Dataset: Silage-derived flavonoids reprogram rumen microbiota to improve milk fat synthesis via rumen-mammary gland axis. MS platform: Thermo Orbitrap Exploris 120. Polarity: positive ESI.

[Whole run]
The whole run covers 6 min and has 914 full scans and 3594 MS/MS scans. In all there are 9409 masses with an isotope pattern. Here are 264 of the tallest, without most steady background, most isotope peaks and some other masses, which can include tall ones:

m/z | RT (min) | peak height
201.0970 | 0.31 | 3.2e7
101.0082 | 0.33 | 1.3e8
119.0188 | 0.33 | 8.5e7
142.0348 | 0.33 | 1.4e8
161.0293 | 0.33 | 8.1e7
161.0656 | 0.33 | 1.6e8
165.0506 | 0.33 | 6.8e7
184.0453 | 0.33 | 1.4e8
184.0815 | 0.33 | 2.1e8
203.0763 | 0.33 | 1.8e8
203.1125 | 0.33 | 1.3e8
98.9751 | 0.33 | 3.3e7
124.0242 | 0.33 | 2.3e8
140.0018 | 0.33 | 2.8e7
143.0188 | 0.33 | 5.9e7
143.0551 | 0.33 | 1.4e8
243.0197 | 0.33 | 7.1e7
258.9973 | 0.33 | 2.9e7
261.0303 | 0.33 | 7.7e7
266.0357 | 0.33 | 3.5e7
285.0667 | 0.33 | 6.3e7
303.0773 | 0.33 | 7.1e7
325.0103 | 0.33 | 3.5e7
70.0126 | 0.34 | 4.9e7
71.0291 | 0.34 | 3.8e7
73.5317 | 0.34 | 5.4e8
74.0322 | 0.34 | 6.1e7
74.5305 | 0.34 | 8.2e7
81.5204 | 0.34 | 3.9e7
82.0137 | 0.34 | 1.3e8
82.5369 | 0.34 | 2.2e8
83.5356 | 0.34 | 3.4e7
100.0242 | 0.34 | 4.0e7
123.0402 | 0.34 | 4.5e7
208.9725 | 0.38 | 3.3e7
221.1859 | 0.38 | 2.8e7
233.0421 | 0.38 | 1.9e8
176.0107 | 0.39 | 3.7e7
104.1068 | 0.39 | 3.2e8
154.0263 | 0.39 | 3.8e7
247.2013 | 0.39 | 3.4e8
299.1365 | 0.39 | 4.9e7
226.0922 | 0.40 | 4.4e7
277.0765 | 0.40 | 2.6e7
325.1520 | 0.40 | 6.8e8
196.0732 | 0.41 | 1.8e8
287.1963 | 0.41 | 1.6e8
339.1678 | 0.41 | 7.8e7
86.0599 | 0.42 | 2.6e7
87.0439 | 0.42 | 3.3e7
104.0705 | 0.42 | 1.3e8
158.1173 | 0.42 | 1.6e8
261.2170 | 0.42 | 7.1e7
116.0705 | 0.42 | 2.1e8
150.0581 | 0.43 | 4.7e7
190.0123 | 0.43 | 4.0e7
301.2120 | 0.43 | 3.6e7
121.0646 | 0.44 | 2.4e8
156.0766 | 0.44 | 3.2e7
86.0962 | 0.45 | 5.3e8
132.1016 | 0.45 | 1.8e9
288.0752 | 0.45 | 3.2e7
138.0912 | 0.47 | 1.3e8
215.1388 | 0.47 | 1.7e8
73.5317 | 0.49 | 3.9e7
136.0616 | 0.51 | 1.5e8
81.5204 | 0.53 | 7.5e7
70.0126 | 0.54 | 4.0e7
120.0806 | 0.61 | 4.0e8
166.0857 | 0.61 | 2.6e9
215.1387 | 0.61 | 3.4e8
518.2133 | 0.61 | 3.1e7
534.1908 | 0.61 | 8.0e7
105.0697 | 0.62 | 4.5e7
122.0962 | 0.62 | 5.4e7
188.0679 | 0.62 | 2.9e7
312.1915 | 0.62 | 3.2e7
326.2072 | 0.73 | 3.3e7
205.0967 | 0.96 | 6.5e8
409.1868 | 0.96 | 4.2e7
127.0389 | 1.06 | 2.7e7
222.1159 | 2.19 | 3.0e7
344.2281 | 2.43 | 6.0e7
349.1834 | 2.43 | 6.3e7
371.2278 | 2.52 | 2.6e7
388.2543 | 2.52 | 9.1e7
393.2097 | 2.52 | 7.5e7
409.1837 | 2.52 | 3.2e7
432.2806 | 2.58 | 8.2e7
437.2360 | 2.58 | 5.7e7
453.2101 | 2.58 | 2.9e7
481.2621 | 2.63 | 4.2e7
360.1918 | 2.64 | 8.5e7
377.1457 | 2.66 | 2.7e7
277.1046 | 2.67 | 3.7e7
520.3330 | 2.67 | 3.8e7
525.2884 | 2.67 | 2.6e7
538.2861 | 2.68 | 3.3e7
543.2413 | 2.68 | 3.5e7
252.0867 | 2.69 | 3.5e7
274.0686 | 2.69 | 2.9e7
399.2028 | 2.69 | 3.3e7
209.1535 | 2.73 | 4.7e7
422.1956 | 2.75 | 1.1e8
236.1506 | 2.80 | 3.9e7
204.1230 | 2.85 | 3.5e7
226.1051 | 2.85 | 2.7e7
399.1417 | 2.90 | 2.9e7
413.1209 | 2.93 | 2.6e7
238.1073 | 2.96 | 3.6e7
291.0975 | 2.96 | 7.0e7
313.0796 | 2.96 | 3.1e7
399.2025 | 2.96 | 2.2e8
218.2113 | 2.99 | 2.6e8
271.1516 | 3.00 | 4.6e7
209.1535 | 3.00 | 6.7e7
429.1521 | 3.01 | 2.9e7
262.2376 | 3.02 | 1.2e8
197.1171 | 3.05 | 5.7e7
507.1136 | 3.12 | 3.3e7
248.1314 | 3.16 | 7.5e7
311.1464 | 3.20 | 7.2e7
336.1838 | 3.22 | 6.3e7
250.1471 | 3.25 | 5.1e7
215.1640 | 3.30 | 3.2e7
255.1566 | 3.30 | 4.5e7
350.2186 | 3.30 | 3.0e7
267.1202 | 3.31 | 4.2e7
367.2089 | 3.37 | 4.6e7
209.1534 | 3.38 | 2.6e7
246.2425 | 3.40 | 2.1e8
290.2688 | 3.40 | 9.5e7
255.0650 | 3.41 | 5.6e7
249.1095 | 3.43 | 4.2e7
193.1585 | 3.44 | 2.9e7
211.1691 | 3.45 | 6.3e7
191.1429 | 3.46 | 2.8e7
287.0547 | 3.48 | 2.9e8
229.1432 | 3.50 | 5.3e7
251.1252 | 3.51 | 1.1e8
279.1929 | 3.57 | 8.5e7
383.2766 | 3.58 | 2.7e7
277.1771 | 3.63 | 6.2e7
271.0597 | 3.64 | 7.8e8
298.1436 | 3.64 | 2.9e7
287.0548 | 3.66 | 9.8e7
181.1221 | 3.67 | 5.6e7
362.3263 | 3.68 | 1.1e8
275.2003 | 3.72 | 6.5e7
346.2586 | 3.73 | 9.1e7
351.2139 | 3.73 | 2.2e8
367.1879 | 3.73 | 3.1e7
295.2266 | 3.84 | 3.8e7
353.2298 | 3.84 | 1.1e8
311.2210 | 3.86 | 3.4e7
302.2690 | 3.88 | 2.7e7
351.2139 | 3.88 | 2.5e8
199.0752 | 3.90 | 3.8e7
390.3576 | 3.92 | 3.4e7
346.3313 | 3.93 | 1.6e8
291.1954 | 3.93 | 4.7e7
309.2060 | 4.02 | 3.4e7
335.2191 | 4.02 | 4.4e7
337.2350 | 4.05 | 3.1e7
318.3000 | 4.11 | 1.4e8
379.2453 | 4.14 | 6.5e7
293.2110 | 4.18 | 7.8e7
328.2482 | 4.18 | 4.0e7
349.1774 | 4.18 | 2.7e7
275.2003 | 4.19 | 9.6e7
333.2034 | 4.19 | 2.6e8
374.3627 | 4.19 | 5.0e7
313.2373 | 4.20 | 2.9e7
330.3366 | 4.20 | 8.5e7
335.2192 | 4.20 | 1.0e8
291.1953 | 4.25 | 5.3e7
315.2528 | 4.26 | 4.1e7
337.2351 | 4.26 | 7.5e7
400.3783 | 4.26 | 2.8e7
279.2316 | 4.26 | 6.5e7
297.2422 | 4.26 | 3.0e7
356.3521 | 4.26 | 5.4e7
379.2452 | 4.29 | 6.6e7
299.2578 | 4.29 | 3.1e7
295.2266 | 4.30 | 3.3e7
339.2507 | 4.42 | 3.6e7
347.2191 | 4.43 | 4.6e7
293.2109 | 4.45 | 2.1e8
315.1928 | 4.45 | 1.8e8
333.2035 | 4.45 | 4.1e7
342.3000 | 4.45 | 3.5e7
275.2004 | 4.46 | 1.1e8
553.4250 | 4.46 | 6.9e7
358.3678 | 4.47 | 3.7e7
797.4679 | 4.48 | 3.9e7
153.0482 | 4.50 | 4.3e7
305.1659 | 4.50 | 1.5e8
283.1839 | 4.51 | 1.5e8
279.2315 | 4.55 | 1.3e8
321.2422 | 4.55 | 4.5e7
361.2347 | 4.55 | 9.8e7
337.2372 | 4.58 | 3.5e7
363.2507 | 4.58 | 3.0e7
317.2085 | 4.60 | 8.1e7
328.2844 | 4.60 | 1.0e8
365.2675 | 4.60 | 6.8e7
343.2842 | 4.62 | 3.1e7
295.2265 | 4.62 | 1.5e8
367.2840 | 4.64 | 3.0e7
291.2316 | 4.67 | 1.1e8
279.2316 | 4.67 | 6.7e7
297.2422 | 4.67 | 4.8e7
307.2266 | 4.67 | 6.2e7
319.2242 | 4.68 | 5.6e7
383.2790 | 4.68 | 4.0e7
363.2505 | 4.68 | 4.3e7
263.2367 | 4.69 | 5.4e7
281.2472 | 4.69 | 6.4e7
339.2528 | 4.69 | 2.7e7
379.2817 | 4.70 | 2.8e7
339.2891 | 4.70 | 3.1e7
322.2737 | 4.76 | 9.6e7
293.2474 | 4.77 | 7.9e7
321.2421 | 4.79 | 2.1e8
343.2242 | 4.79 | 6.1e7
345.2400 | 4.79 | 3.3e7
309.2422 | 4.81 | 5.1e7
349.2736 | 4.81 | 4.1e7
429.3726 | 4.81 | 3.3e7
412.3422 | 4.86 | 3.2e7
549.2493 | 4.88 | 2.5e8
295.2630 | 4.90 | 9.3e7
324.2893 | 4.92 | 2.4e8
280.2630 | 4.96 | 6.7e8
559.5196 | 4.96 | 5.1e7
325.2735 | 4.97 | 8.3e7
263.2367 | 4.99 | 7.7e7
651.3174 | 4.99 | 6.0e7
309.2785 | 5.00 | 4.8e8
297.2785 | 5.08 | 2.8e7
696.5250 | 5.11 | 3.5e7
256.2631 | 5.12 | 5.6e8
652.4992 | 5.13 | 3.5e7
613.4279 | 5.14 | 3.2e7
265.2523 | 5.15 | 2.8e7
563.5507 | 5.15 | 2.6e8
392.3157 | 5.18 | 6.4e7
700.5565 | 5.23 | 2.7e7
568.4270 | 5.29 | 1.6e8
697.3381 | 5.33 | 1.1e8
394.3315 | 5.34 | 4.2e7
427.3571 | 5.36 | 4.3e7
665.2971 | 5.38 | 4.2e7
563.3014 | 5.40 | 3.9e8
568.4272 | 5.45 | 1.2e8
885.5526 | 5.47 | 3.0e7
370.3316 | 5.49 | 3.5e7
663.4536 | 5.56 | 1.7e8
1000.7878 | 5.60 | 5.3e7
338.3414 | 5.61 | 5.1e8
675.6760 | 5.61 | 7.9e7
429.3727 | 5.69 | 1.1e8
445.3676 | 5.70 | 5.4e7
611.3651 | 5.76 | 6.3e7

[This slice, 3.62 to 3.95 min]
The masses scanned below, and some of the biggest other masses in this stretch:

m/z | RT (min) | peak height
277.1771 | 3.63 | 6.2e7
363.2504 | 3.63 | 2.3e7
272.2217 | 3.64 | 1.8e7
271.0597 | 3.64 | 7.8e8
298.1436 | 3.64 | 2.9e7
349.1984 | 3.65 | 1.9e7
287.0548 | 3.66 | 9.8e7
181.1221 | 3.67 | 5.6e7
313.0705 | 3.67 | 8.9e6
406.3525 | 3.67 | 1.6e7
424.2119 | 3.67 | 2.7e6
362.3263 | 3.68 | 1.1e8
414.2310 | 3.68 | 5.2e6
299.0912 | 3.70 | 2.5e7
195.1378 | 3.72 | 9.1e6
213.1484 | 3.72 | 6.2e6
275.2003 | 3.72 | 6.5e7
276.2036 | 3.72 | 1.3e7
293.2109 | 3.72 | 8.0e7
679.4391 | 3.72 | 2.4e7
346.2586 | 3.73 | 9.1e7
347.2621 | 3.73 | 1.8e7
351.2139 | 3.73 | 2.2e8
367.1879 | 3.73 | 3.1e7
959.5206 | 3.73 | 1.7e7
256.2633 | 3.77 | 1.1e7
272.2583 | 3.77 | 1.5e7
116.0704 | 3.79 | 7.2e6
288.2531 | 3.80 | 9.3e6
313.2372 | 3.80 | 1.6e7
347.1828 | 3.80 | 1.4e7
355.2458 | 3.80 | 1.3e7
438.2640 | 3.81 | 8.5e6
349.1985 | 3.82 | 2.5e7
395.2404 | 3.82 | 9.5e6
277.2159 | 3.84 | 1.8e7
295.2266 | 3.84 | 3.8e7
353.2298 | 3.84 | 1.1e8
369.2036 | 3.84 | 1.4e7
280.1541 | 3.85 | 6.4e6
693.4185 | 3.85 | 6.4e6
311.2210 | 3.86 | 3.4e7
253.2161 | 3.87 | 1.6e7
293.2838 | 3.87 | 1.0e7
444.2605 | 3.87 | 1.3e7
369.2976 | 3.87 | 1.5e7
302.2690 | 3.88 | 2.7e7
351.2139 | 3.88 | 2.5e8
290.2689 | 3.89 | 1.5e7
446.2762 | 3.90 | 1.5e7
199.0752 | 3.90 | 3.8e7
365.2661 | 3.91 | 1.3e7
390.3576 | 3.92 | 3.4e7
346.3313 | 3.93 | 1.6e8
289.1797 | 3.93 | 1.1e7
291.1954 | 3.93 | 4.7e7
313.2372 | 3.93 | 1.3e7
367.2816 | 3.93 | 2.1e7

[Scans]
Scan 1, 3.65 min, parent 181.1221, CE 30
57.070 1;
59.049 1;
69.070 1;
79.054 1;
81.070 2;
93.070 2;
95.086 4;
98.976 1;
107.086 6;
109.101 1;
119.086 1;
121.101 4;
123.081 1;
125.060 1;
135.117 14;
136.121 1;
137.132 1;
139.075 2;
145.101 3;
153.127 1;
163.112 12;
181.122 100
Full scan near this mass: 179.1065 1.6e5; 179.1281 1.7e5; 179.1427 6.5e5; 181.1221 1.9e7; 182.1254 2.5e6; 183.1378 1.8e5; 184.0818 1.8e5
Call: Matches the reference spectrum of Dihydroactinidiolide. Formula C11H16O2, ion [M+H]+, structure CC1(C)CCCC2(C)OC(=O)C=C12.
Fragment ions: 181.122 = precursor | 163.112 = C11H15O+ loss of H2O | 153.127 = C10H17O+ loss of CO | 145.101 = C11H13+ loss of 2 H2O | 139.075 = C8H11O2+ loss of C3H6 | 137.132 = C10H17+ loss of CO2 | 135.117 = C10H15+ loss of CH2O2 | 125.060 = C7H9O2+ loss of C4H8 | 123.081 = C8H11O+ loss of C3H6O | 121.101 = C9H13+ loss of C2H4O2 | 119.086 = C9H11+ loss of C2H6O2 | 109.101 = C8H13+ loss of C3H4O2 | 107.086 = C8H11+ loss of C3H6O2 | 95.086 = C7H11+ loss of C4H6O2 | 93.070 = C7H9+ loss of C4H8O2 | 81.070 = C6H9+ | 69.070 = C5H9+ | 59.049 = C3H7O+

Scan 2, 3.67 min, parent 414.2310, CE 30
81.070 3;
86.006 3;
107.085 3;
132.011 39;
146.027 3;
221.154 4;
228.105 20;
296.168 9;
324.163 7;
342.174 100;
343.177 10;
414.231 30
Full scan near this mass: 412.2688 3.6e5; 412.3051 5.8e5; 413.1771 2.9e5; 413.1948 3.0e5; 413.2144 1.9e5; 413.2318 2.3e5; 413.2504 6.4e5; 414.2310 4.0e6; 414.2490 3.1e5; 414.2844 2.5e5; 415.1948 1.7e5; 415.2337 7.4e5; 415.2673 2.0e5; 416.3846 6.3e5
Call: C21H36NO5S+; most likely C21H35NO5S as [M+H]+. No structure assigned. Estimated probability 0.71.
Fragment ions: 414.231 = precursor | 342.174 = C17H28NO4S+ loss of C4H8O | 324.163 = C17H26NO3S+ loss of C4H10O2 | 296.168 = C16H26NO2S+ | 228.105 = C11H18NO2S+ | 221.154 = C14H21O2+ | 132.011 = C4H6NO2S+

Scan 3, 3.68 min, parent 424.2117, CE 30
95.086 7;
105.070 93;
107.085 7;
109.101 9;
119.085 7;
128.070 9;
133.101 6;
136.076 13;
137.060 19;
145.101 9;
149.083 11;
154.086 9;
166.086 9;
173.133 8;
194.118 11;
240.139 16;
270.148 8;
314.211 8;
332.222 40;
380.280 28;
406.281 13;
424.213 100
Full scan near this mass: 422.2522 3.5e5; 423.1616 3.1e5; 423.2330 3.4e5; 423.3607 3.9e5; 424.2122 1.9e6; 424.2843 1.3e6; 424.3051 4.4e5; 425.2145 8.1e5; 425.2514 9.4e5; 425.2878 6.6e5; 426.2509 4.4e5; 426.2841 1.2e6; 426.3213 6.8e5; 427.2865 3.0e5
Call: Low-mass fragments fit 173.133 C13H17+, 154.086 C8H12NO2+, 145.101 C11H13+, 136.076 C8H10NO+, 133.101 C10H13+, 128.070 C6H10NO2+, 119.085 C9H11+, 109.101 C8H13+, 107.085 C8H11+, 105.070 C8H9+, 95.086 C7H11+.

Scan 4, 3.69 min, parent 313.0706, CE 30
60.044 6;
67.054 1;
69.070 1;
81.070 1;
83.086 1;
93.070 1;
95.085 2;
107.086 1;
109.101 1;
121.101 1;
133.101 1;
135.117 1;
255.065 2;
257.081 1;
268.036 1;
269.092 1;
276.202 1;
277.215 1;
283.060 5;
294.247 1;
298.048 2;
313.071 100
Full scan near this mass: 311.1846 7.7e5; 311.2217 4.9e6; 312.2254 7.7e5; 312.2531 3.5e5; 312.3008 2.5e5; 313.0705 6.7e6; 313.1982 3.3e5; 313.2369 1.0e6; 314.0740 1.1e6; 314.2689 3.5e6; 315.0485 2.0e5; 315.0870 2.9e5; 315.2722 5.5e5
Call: C17H13O6+; most likely C17H12O6 as [M+H]+. No structure assigned.

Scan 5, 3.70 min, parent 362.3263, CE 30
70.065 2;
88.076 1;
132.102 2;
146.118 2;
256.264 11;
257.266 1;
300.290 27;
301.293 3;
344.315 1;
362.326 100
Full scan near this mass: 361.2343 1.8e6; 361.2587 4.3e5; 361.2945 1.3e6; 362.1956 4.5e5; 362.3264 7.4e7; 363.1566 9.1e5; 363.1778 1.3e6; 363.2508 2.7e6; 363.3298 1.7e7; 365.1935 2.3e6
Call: [M+H]+ of C20H43NO4; a weak lead is CCCCCCCCCCCCN(CCOCCO)CCOCCO or something close to it. Estimated probability 0.55. Class: Organonitrogen compounds.
Fragment ions: 362.326 = precursor | 300.290 = C18H38NO2+ loss of C2H6O2 | 256.264 = C16H34NO+ | 146.118 = C7H16NO2+ | 132.102 = C6H14NO2+ | 88.076 = C4H10NO+ | 70.065 = C4H8N+

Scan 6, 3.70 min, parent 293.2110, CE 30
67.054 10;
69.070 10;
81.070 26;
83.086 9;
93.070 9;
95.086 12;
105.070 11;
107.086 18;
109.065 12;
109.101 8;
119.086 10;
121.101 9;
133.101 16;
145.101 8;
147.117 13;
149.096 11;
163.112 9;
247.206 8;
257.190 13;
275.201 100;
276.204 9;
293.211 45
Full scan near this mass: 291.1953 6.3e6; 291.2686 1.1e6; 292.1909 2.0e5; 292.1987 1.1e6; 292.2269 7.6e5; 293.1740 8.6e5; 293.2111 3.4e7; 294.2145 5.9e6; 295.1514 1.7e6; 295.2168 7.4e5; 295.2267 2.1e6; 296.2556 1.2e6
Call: Composition C18H29O3+; not identified further. Estimated probability 1.00. Class: Fatty Acyls.
Fragment ions: 293.211 = precursor | 275.201 = C18H27O2+ loss of H2O | 257.190 = C18H25O+ loss of 2 H2O | 247.206 = C17H27O+ loss of CH2O2 | 163.112 = C11H15O+ | 149.096 = C10H13O+ | 147.117 = C11H15+ | 145.101 = C11H13+ | 133.101 = C10H13+ | 121.101 = C9H13+ | 119.086 = C9H11+ | 109.101 = C8H13+ | 109.065 = C7H9O+ | 107.086 = C8H11+ | 105.070 = C8H9+ | 95.086 = C7H11+ | 93.070 = C7H9+ | 83.086 = C6H11+ | 81.070 = C6H9+ | 69.070 = C5H9+ | 67.054 = C5H7+

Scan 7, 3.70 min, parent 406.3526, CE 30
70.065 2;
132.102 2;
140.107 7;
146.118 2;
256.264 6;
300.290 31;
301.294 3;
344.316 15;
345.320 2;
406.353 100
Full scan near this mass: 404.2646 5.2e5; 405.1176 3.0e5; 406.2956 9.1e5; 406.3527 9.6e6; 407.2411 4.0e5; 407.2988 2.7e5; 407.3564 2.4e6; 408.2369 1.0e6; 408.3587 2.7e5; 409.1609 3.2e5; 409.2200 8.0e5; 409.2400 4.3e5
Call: Composition C22H48NO5+; not identified further. Estimated probability 0.97. Class: Organonitrogen compounds.
Fragment ions: 406.353 = precursor | 344.316 = C20H42NO3+ loss of C2H6O2 | 300.290 = C18H38NO2+ | 256.264 = C16H34NO+ | 146.118 = C7H16NO2+ | 140.107 = C8H14NO+ | 132.102 = C6H14NO2+ | 70.065 = C4H8N+

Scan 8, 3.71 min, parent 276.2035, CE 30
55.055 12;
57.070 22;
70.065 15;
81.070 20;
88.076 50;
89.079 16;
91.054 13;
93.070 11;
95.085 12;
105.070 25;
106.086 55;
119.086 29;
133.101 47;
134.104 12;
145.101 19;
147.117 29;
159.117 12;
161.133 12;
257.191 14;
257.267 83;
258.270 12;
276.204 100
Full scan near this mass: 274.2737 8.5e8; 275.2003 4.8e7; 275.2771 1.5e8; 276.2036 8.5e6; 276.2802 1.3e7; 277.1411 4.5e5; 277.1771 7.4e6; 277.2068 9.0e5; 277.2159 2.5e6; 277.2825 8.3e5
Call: Low-mass fragments fit 95.085 C7H11+, 93.070 C7H9+, 88.076 C4H10NO+, 81.070 C6H9+, 70.065 C4H8N+, 57.070 C4H9+, 55.055 C4H7+. The spectrum may be mixed.

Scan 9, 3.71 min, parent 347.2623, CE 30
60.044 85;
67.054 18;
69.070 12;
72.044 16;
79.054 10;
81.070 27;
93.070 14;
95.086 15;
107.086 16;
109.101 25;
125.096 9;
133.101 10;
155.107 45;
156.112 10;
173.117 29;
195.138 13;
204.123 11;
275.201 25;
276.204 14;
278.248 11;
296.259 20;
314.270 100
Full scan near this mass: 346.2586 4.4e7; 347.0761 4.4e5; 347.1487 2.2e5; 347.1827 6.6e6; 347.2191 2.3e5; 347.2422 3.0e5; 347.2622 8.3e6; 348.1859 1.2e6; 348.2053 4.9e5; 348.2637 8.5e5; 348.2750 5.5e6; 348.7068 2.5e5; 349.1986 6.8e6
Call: Composition C18H36NO5+; not identified further. What was isolated is the M+1 isotope of that ion. Estimated probability 0.98.

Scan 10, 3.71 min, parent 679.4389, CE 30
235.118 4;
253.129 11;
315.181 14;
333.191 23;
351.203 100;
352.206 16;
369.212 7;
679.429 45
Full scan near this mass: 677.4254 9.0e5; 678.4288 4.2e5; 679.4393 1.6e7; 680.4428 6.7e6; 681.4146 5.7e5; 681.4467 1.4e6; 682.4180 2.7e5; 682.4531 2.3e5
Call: Best ion formula, uncertain: C36H64NaO10+. This ion alone may not settle the call. Estimated probability 0.88.
Fragment ions: 369.212 = C16H33O9+ | 351.203 = C16H31O8+ | 333.191 = C16H29O7+ | 315.181 = C16H27O6+ | 253.129 = C10H21O7+ | 235.118 = C10H19O6+

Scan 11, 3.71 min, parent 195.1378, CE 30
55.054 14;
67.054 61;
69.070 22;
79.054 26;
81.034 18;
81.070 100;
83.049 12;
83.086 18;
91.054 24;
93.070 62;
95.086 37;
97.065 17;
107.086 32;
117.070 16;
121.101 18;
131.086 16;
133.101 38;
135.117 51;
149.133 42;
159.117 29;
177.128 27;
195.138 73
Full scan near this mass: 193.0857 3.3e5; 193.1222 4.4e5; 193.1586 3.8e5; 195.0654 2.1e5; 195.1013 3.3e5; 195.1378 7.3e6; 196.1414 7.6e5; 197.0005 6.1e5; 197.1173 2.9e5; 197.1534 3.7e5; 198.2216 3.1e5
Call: Composition C12H19O2+; not identified further. Estimated probability 1.00.
Fragment ions: 195.138 = precursor | 177.128 = C12H17O+ loss of H2O | 159.117 = C12H15+ loss of 2 H2O | 149.133 = C11H17+ loss of CH2O2 | 135.117 = C10H15+ loss of C2H4O2 | 133.101 = C10H13+ loss of C2H6O2 | 131.086 = C10H11+ | 121.101 = C9H13+ loss of C3H6O2 | 117.070 = C9H9+ | 107.086 = C8H11+ loss of C4H8O2 | 97.065 = C6H9O+ loss of C6H10O | 95.086 = C7H11+ | 93.070 = C7H9+ | 91.054 = C7H7+ | 83.086 = C6H11+ | 83.049 = C5H7O+ | 81.070 = C6H9+ | 81.034 = C5H5O+ | 79.054 = C6H7+ | 69.070 = C5H9+ | 67.054 = C5H7+ | 55.054 = C4H7+

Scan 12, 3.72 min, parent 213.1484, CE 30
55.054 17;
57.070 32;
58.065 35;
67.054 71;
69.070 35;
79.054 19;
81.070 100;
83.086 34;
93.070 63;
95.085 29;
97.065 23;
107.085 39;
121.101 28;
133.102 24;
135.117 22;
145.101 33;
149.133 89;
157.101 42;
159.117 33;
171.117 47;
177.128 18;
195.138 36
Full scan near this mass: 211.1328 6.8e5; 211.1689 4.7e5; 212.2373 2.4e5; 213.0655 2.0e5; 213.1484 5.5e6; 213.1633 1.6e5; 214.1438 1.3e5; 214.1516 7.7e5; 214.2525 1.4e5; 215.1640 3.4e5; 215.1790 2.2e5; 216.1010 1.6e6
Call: Precursor loses H2O to 195.138, 2 H2O to 177.128, 3 H2O to 159.117, CH2O2 + H2O to 149.133. Low-mass fragments fit 149.133 C11H17+, 135.117 C10H15+, 121.101 C9H13+, 107.085 C8H11+, 97.065 C6H9O+, 95.085 C7H11+, 93.070 C7H9+, 83.086 C6H11+, 81.070 C6H9+, 79.054 C6H7+, 69.070 C5H9+, 67.054 C5H7+, 57.070 C4H9+, 55.054 C4H7+.

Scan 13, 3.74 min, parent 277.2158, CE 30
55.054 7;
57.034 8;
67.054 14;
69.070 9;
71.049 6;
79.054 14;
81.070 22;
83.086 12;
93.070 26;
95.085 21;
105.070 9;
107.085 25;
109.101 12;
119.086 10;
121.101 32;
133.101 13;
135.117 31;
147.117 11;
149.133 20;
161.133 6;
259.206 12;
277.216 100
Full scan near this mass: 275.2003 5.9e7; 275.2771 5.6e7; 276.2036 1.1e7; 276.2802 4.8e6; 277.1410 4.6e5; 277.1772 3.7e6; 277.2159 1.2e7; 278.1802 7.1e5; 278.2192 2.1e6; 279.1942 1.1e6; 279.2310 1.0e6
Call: Composition C18H29O2+; not identified further. Estimated probability 1.00.
Fragment ions: 277.216 = precursor | 259.206 = C18H27O+ loss of H2O | 161.133 = C12H17+ | 149.133 = C11H17+ | 147.117 = C11H15+ | 135.117 = C10H15+ | 133.101 = C10H13+ | 121.101 = C9H13+ | 119.086 = C9H11+ | 109.101 = C8H13+ | 107.085 = C8H11+ | 105.070 = C8H9+ | 95.085 = C7H11+ | 93.070 = C7H9+ | 83.086 = C6H11+ | 81.070 = C6H9+ | 79.054 = C6H7+ | 71.049 = C4H7O+ | 69.070 = C5H9+ | 67.054 = C5H7+ | 57.034 = C3H5O+ | 55.054 = C4H7+

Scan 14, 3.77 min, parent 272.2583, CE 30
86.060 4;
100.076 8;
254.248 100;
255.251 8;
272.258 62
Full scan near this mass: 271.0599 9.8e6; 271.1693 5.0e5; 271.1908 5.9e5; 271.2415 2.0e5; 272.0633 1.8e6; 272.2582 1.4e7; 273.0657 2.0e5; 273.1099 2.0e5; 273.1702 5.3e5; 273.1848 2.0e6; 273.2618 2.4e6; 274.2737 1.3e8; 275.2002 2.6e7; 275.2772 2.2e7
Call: C16H34NO2+; most likely C16H33NO2 as [M+H]+. No structure assigned. Estimated probability 0.81.
Fragment ions: 272.258 = precursor | 254.248 = C16H32NO+ loss of H2O | 100.076 = C5H10NO+ | 86.060 = C4H8NO+
Structure candidates for C16H33NO2 [M+H]+, most likely first: CCCCCCCCCCCCN1CCOC(O)C1 (in silico), p=11% | none of these, p=89%

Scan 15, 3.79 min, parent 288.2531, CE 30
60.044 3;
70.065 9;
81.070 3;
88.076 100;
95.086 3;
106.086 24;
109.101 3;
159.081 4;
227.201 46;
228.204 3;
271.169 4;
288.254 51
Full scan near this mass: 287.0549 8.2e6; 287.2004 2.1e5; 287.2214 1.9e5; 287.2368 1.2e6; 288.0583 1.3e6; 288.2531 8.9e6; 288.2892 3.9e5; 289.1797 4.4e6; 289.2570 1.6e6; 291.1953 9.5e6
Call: [M+H]+ of C16H33NO3. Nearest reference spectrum Lauryl diethanolamide, CCCCCCCCCCCC(=O)N(CCO)CCO; the fit is partial, so an isomer is as likely. The spectrum does not place double bonds or branches.
Fragment ions: 288.254 = precursor | 227.201 = C14H27O2+ loss of C2H7NO | 109.101 = C8H13+ | 106.086 = C4H12NO2+ | 95.086 = C7H11+ | 88.076 = C4H10NO+ | 81.070 = C6H9+ | 70.065 = C4H8N+ | 60.044 = C2H6NO+

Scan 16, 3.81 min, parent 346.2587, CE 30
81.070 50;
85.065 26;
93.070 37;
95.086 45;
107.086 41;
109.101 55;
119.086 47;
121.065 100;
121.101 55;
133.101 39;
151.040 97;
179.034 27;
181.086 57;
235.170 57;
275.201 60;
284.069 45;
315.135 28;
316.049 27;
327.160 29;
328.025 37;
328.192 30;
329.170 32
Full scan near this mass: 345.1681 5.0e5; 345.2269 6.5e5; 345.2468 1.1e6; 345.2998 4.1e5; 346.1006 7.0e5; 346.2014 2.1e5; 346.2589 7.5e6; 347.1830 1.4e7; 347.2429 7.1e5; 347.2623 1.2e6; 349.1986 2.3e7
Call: Composition C18H36NO5+; not identified further. Estimated probability 1.00.
Fragment ions: 275.201 = C18H27O2+ | 235.170 = C15H23O2+ | 181.086 = C10H13O3+ | 151.040 = C8H7O3+ | 133.101 = C10H13+ | 121.101 = C9H13+ | 121.065 = C8H9O+ | 119.086 = C9H11+ | 109.101 = C8H13+ | 107.086 = C8H11+ | 95.086 = C7H11+ | 93.070 = C7H9+ | 85.065 = C5H9O+ | 81.070 = C6H9+

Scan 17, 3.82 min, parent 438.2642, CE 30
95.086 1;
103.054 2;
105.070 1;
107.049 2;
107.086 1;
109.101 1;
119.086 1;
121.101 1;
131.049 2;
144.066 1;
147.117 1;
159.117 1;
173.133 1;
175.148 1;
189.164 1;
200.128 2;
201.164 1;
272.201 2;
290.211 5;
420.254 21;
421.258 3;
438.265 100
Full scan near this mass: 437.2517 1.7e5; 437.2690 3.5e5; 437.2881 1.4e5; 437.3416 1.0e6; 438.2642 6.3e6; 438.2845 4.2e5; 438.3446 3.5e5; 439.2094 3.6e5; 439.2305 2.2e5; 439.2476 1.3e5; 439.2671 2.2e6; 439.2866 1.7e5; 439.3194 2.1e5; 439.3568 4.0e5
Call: Best ion formula, uncertain: C27H36NO4+. Estimated probability 0.50.
Fragment ions: 438.265 = precursor | 420.254 = C27H34NO3+ loss of H2O | 290.211 = C18H28NO2+ | 272.201 = C18H26NO+ | 201.164 = C15H21+ | 200.128 = C10H18NO3+ | 189.164 = C14H21+ | 144.066 = C6H10NO3+ | 131.049 = C9H7O+ | 109.101 = C8H13+ | 107.049 = C7H7O+ | 103.054 = C8H7+ | 95.086 = C7H11+

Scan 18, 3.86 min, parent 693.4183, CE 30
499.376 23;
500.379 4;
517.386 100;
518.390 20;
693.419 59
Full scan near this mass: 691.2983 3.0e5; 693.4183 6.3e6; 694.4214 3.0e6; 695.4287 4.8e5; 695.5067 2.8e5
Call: C36H62NaO11+; most likely C36H62O11 as [M+Na]+. No structure assigned. Estimated probability 0.94.
Fragment ions: 693.419 = precursor | 517.386 = C30H54NaO5+ | 499.376 = C30H52NaO4+

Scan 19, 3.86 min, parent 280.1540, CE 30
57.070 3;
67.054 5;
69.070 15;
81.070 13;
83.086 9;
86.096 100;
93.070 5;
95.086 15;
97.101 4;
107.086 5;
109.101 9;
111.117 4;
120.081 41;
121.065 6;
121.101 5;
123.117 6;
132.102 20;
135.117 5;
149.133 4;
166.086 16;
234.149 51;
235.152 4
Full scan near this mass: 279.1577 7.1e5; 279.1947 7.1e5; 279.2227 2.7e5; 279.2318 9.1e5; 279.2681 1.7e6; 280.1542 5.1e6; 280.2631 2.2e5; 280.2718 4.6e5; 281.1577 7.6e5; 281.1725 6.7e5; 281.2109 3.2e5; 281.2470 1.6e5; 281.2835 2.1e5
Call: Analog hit: Phe-C6:0 | CCCCCC(=O)NC(Cc1ccccc1)C(=O)O | [M+H]+ | delta +15.9949 | +O. So [M+H]+ of C15H21NO4. The scaffold is a hypothesis.
Fragment ions: 234.149 = C14H20NO2+ loss of CH2O2 | 166.086 = C9H12NO2+ | 149.133 = C11H17+ | 135.117 = C10H15+ | 132.102 = C6H14NO2+ | 123.117 = C9H15+ | 121.101 = C9H13+ | 121.065 = C8H9O+ | 120.081 = C8H10N+ | 109.101 = C8H13+ | 107.086 = C8H11+ | 95.086 = C7H11+ | 93.070 = C7H9+ | 86.096 = C5H12N+ | 83.086 = C6H11+ | 81.070 = C6H9+ | 69.070 = C5H9+

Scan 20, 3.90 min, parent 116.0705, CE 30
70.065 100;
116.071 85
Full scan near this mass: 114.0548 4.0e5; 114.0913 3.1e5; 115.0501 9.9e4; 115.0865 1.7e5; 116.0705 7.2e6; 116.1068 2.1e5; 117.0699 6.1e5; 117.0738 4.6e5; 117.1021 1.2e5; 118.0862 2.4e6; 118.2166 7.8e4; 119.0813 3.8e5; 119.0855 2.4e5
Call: Proline, O=C(O)C1CCCN1; C5H9NO2, [M+H]+. No standard was run. Estimated probability 0.92. Class: Carboxylic acids and derivatives.
Fragment ions: 116.071 = precursor | 70.065 = C4H8N+ pyrrolinium (proline/pyrrolidine immonium)
Structure candidates for C5H9NO2 [M+H]+, most likely first: Proline, O=C(O)C1CCCN1, p=92% | none of these, p=8%

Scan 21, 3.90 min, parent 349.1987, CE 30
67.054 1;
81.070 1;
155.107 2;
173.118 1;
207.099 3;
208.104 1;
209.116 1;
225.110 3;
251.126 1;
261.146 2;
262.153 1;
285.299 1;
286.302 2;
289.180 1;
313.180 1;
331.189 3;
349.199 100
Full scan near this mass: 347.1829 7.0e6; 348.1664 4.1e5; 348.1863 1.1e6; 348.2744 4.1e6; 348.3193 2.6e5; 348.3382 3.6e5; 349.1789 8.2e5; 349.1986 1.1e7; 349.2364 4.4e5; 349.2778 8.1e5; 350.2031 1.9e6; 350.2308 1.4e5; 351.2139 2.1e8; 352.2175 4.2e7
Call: C18H30NaO5+; most likely C18H30O5 as [M+Na]+. No structure assigned. Estimated probability 0.92.
Fragment ions: 349.199 = precursor | 289.180 = C18H25O3+ | 261.146 = C14H22NaO3+ loss of C4H8O2 | 251.126 = C12H20NaO4+ loss of C6H10O | 225.110 = C10H18NaO4+ | 209.116 = C10H18NaO3+ | 207.099 = C10H16NaO3+ | 173.118 = C9H17O3+ | 155.107 = C9H15O2+ | 81.070 = C6H9+ | 67.054 = C5H7+

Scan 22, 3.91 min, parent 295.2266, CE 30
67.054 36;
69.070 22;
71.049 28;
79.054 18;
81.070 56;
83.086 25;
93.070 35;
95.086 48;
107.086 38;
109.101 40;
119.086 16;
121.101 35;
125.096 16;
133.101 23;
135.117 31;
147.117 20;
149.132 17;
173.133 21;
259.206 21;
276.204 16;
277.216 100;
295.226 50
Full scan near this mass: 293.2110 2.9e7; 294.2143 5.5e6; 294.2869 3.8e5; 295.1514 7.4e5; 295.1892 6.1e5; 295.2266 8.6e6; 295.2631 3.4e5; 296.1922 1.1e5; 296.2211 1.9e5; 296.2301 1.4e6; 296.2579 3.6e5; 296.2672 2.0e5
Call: Composition C18H31O3+; not identified further. Estimated probability 1.00.
Fragment ions: 295.226 = precursor | 277.216 = C18H29O2+ loss of H2O | 259.206 = C18H27O+ loss of 2 H2O | 149.132 = C11H17+ | 147.117 = C11H15+ | 135.117 = C10H15+ | 133.101 = C10H13+ | 125.096 = C8H13O+ | 121.101 = C9H13+ | 119.086 = C9H11+ | 109.101 = C8H13+ | 107.086 = C8H11+ | 95.086 = C7H11+ | 93.070 = C7H9+ | 83.086 = C6H11+ | 81.070 = C6H9+ | 79.054 = C6H7+ | 71.049 = C4H7O+ | 69.070 = C5H9+ | 67.054 = C5H7+

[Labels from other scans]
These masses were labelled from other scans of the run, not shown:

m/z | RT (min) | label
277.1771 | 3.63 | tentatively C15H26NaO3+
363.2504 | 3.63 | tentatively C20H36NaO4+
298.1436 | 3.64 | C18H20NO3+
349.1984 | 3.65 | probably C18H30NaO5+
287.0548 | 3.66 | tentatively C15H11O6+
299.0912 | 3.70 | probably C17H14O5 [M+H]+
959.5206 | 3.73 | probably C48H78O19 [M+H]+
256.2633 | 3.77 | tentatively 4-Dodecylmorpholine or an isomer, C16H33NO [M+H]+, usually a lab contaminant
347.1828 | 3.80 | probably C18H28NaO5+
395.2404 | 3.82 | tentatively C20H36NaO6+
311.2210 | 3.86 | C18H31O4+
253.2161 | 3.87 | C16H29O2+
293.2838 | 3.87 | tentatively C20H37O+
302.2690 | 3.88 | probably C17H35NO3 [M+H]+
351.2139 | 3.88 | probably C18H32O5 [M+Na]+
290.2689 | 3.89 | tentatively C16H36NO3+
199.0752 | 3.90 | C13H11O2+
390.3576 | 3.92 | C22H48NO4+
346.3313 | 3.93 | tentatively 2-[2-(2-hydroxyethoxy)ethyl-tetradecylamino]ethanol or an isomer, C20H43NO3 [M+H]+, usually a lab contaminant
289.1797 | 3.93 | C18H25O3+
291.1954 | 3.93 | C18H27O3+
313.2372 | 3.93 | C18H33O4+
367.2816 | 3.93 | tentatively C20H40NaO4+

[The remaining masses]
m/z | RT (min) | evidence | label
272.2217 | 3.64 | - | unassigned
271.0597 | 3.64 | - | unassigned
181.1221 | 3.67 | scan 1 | putatively Dihydroactinidiolide, C11H16O2 [M+H]+
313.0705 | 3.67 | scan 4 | probably C17H12O6 [M+H]+
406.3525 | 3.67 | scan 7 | C22H48NO5+
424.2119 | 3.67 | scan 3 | unassigned
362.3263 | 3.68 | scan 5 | tentatively CCCCCCCCCCCCN(CCOCCO)CCOCCO or an isomer, C20H43NO4 [M+H]+, usually a lab contaminant
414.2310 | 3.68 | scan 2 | probably C21H35NO5S [M+H]+
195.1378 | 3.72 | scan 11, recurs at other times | C12H19O2+ (perhaps background, or a peak's tail)
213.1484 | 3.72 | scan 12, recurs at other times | unassigned (perhaps background, or a peak's tail)
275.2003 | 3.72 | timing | probably an in-source fragment of the molecule that gives 346.2586 (C18H32O5)
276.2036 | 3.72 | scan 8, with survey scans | probably an isotope peak of 275.2003
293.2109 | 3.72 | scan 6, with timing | probably [M+H-2H2O]+ of the molecule that gives 346.2586 (C18H32O5)
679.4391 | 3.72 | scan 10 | tentatively C36H64NaO10+
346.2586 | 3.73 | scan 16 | C18H36NO5+, which with 351.2139, 367.1879, 293.2109 and 275.2003 fits [M+NH4]+ of C18H32O5
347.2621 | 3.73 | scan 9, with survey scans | probably an isotope peak of 346.2586
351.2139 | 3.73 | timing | probably [M+Na]+ of the molecule that gives 346.2586 (C18H32O5)
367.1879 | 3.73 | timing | probably [M+K]+ of the molecule that gives 346.2586 (C18H32O5)
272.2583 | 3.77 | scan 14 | probably C16H33NO2 [M+H]+
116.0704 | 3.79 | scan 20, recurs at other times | Proline, C5H9NO2 [M+H]+ (perhaps background, or a peak's tail)
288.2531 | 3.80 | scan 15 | tentatively Lauryl diethanolamide or an isomer, C16H33NO3 [M+H]+, usually a lab contaminant
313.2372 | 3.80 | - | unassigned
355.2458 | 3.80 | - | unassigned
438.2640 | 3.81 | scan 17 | tentatively C27H36NO4+
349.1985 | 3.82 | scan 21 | probably C18H30O5 [M+Na]+
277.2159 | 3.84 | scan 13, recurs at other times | C18H29O2+ (perhaps background, or a peak's tail)
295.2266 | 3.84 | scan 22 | C18H31O3+
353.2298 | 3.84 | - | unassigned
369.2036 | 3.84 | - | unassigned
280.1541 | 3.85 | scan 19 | probably C15H21NO4 [M+H]+
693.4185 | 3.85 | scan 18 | probably C36H62O11 [M+Na]+
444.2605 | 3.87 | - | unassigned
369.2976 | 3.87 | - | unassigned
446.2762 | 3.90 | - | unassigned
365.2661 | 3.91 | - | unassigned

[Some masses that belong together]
- At 3.73 min, 5 masses probably come from one molecule, C18H32O5: 346.2586 [M+NH4]+, 351.2139 [M+Na]+, 367.1879 [M+K]+, 293.2109 [M+H-2H2O]+ and 275.2003 fragment.